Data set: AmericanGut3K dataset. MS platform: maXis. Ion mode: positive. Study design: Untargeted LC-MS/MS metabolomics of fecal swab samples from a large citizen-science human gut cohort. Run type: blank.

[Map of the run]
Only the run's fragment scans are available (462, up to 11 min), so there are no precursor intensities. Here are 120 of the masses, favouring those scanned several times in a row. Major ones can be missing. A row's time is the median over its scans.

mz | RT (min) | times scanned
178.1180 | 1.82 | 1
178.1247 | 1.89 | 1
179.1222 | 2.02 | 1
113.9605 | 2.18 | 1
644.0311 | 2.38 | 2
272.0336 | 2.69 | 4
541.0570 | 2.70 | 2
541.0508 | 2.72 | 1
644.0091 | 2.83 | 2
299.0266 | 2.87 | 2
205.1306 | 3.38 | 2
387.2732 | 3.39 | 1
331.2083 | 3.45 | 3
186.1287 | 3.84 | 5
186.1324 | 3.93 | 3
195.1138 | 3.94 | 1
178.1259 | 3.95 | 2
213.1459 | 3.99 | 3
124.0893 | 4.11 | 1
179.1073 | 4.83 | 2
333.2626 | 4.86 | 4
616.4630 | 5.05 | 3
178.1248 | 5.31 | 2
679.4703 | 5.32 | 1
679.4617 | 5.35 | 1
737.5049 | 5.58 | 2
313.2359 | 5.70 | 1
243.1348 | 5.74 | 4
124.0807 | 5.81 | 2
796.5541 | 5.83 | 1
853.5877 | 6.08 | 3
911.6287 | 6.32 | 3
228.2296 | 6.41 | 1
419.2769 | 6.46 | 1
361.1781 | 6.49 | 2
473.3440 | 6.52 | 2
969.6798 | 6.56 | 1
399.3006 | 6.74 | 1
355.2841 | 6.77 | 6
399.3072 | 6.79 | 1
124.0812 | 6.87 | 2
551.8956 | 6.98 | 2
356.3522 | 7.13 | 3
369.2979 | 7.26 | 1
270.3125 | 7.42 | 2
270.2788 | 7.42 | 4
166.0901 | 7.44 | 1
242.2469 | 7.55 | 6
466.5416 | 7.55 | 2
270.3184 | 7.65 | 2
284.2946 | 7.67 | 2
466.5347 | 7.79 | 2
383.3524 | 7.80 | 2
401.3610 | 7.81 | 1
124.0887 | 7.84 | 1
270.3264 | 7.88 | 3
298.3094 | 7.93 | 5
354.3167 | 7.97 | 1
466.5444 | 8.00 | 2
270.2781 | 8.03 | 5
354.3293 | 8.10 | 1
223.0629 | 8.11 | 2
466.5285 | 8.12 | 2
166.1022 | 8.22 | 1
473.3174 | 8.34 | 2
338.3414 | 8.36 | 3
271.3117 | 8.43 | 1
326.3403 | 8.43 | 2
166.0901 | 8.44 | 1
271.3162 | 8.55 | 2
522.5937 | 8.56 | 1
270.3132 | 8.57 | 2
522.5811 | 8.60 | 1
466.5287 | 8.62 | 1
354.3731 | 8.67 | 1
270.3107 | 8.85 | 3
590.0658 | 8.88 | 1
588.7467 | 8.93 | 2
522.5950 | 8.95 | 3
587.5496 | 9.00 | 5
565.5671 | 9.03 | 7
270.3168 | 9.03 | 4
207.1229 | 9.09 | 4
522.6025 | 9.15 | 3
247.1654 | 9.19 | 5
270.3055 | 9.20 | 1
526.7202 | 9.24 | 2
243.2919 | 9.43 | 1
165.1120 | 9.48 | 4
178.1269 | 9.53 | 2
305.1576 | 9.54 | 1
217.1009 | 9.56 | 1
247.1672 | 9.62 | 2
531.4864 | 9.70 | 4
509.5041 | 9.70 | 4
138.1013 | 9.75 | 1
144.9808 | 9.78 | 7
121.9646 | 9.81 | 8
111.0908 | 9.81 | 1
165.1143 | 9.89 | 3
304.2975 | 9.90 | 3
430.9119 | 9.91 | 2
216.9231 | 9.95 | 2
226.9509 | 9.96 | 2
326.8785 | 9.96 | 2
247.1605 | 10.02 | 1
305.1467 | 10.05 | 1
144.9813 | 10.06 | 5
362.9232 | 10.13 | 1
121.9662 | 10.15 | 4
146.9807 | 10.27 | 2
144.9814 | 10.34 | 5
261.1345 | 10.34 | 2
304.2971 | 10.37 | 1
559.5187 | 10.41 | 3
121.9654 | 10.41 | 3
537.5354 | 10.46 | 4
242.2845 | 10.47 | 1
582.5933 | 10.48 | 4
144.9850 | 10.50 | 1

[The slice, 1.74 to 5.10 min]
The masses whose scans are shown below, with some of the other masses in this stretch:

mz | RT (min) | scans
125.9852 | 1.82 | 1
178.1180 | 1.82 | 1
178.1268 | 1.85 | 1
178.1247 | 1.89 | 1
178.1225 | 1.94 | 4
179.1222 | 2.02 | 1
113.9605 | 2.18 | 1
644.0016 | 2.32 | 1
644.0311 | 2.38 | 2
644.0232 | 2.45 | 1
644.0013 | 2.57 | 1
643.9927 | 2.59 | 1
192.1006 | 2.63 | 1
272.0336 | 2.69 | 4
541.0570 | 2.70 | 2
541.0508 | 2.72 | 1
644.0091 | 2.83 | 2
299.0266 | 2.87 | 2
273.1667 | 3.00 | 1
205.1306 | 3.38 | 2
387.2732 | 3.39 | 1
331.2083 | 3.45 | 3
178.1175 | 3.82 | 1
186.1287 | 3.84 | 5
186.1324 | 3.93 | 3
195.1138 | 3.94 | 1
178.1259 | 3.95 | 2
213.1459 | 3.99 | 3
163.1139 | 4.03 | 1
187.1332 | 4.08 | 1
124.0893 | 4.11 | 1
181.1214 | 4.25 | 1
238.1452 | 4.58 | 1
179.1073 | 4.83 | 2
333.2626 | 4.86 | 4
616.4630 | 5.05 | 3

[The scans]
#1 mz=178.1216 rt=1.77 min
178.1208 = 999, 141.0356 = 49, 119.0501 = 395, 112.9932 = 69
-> Ion formula C11H16NO+; adduct and structure open. This scan alone may not settle the call.

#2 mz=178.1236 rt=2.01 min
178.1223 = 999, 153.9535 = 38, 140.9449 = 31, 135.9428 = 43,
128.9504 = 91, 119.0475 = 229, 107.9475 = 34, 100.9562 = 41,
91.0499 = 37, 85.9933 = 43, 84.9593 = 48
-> Tentative composition C11H16NO+. This scan alone may not settle the call.

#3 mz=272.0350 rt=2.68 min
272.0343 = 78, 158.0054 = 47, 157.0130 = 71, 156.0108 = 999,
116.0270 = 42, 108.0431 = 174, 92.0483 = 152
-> Likely sulfamethizole, Cc1nnc(NS(=O)(=O)c2ccc(N)cc2)s1 (C9H10N4O2S2, [M+H]+). Class: Benzene and substituted derivatives. What was isolated is the M+1 isotope of that ion.

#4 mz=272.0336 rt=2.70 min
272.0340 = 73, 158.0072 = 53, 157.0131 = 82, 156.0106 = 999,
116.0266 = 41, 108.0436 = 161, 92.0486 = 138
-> [M+H]+ of C9H10N4O2S2; best candidate, uncertain: sulfamethizole, Cc1nnc(NS(=O)(=O)c2ccc(N)cc2)s1. What was isolated is the M+1 isotope of that ion.

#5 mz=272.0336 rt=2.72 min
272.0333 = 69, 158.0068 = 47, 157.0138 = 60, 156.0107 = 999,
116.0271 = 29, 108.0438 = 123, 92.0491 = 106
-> [M+H]+ of C9H10N4O2S2; best candidate, uncertain: sulfamethizole, Cc1nnc(NS(=O)(=O)c2ccc(N)cc2)s1. What was isolated is the M+1 isotope of that ion.

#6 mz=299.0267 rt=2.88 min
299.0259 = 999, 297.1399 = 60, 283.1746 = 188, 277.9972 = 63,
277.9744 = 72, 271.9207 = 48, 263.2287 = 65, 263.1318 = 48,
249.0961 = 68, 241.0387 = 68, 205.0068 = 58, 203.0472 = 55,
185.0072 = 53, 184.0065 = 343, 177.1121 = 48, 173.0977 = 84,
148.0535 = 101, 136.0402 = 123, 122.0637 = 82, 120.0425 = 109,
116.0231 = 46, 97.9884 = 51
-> Likely formula C10H10N4O3S2 ([M+H]+, ion C10H11N4O3S2+).

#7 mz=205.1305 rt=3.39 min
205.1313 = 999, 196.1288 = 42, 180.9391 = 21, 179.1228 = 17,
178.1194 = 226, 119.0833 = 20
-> Tentative composition C10H18N2NaO+.
Peak formulas, by exact mass: 178.1194 = C9H17NNaO+ (HCN lost); 205.1313 = precursor

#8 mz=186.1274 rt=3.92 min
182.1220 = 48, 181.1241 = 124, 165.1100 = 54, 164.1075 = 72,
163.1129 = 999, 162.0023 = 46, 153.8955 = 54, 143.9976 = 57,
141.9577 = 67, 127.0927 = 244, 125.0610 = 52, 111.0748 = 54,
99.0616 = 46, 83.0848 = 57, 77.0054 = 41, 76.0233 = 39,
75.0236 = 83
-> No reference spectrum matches. No confident formula.

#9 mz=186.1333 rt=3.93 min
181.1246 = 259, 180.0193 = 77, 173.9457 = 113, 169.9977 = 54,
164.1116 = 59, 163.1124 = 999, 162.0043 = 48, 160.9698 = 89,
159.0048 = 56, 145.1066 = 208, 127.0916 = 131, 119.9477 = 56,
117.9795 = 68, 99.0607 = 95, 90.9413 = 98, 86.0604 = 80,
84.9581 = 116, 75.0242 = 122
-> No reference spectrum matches. No confident formula.

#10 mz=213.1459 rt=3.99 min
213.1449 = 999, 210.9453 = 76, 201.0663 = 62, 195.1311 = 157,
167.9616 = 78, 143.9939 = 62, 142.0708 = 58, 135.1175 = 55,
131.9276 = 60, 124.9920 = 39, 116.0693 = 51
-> Ion formula C10H22NaO3+; adduct and structure open. Another ion of the same compound would help confirm this.

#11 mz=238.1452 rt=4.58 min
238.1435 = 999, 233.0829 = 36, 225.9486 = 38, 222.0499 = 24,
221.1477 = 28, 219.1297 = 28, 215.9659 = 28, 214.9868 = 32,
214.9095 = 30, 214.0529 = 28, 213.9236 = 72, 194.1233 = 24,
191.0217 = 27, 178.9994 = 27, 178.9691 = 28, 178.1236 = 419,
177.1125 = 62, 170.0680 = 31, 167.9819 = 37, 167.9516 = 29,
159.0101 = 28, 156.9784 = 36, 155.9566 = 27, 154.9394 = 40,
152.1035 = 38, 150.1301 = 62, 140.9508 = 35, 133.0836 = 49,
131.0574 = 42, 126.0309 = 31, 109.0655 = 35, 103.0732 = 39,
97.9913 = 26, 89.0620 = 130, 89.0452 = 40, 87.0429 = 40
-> Tentative composition C13H20NO3+. This scan alone may not settle the call.

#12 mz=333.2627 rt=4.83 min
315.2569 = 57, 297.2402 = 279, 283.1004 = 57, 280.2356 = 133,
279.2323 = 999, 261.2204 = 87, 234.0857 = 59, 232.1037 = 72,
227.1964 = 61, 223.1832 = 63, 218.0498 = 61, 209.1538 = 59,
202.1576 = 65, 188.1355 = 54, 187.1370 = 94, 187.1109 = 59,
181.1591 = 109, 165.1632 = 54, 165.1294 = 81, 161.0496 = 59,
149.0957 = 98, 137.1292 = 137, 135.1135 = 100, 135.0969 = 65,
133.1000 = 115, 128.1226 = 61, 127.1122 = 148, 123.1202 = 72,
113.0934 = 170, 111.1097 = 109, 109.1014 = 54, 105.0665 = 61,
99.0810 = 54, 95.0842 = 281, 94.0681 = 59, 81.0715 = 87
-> Likely formula C18H36O5 ([M+H]+, ion C18H37O5+).
Peak formulas, by exact mass: 99.0810 = C6H11O+; 109.1014 = C8H13+; 127.1122 = C8H15O+; 133.1000 = C10H13+; 149.0957 = C10H13O+; 165.1632 = C12H21+; 181.1591 = C12H21O+; 261.2204 = C18H29O+; 279.2323 = C18H31O2+ (3 H2O lost); 297.2402 = C18H33O3+ (2 H2O lost)

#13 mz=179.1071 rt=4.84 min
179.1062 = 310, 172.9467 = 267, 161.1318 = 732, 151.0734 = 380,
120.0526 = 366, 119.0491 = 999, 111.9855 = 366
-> Likely formula C11H14O2 ([M+H]+, ion C11H15O2+).

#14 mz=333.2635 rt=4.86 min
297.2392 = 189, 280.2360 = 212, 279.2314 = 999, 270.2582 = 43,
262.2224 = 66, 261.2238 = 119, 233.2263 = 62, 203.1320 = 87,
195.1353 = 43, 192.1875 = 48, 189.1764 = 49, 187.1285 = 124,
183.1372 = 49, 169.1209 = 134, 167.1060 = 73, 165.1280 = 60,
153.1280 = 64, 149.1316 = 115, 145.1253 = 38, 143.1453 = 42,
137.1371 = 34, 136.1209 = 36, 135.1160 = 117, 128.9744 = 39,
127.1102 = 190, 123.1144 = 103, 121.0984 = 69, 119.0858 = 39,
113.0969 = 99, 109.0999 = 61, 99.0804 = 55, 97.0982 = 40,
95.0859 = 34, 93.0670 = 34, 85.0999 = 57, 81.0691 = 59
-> Ion formula C18H37O5+; adduct and structure open. This scan alone may not settle the call.
Peak formulas, by exact mass: 81.0691 = C6H9+; 99.0804 = C6H11O+; 113.0969 = C7H13O+; 135.1160 = C10H15+; 149.1316 = C11H17+; 153.1280 = C10H17O+; 165.1280 = C11H17O+; 167.1060 = C10H15O2+; 169.1209 = C10H17O2+; 183.1372 = C11H19O2+; 233.2263 = C17H29+; 279.2314 = C18H31O2+ (3 H2O lost)
Structure candidates for C18H36O5 [M+H]+, most likely first: Isophloionolic acid, O=C(O)CCCCCCCC(O)C(O)CCCCCCCCO: 0.11; 9,10,13-trihydroxystearic acid, CCCCCC(O)CCC(O)C(O)CCCCCCCC(=O)O: 0.05; 9,10,12-trihydroxyoctadecanoic acid, CCCCCCC(O)CC(O)C(O)CCCCCCCC(=O)O: 0.03; other: 0.81

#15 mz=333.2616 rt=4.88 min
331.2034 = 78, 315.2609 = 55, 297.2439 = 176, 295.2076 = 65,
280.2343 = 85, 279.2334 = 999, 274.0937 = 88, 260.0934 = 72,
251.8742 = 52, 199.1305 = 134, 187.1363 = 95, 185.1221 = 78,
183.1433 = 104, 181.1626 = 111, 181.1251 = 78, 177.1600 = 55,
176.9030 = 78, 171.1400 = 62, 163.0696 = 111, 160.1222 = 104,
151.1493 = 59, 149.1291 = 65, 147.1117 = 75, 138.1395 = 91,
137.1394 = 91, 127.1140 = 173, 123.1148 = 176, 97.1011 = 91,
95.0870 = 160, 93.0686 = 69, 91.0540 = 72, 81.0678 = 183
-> Ion formula C18H37O5+; adduct and structure open. This scan alone may not settle the call.

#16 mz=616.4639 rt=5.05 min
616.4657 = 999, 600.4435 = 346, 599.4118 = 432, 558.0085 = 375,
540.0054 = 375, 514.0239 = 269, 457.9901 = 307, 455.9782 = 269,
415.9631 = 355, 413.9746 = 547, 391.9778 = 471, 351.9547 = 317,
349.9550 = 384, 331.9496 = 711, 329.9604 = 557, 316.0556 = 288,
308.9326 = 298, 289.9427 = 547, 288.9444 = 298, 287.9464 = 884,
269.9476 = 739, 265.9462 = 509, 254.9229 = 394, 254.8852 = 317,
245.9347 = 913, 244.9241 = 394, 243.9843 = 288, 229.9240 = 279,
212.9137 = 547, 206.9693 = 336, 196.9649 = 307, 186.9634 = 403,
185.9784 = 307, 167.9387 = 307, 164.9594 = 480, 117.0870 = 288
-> Tentative composition C30H66NO11+. This scan alone may not settle the call. Much of the strong signal is not assigned to this ion.

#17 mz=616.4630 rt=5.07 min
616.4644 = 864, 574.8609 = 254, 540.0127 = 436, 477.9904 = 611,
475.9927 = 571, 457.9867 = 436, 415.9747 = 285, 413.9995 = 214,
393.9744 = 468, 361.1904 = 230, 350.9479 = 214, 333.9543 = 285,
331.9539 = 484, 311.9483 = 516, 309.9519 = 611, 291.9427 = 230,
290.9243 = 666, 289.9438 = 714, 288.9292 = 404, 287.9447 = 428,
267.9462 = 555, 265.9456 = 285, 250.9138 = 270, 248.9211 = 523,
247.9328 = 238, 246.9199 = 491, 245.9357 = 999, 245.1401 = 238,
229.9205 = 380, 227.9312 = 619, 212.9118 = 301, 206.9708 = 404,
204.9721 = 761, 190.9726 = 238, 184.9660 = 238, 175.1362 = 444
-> Tentative composition C30H66NO11+. This scan alone may not settle the call. Much of the strong signal is not assigned to this ion.

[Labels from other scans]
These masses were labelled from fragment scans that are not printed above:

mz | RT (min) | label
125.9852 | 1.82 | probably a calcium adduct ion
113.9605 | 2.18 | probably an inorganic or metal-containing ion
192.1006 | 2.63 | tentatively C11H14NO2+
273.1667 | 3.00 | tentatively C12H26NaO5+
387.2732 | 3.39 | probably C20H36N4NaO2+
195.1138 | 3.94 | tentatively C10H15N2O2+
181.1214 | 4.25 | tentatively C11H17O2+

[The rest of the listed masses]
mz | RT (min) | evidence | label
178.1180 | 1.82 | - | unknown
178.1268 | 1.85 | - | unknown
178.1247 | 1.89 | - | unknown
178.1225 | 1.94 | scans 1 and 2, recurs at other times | probably C11H16NO+ (perhaps background, or a peak's tail)
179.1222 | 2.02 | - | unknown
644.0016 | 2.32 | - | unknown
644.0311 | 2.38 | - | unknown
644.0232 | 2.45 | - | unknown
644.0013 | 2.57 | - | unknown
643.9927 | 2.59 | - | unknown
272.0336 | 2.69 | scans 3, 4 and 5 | perhaps an isotope peak of C9H11N4O2S2+
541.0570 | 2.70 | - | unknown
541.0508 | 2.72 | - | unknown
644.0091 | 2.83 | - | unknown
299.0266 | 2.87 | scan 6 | probably C10H10N4O3S2 [M+H]+
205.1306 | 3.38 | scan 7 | tentatively C10H18N2NaO+
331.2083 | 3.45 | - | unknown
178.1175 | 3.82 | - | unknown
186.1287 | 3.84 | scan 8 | unknown
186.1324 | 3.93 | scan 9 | unknown
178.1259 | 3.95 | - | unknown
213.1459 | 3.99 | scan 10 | probably C10H22NaO3+
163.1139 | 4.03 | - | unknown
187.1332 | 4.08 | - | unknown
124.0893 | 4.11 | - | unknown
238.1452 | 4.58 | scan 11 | tentatively C13H20NO3+
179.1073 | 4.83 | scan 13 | probably C11H14O2 [M+H]+
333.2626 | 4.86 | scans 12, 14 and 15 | probably C18H36O5 [M+H]+
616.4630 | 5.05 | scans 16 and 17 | tentatively C30H66NO11+ (the spectrum may be mixed)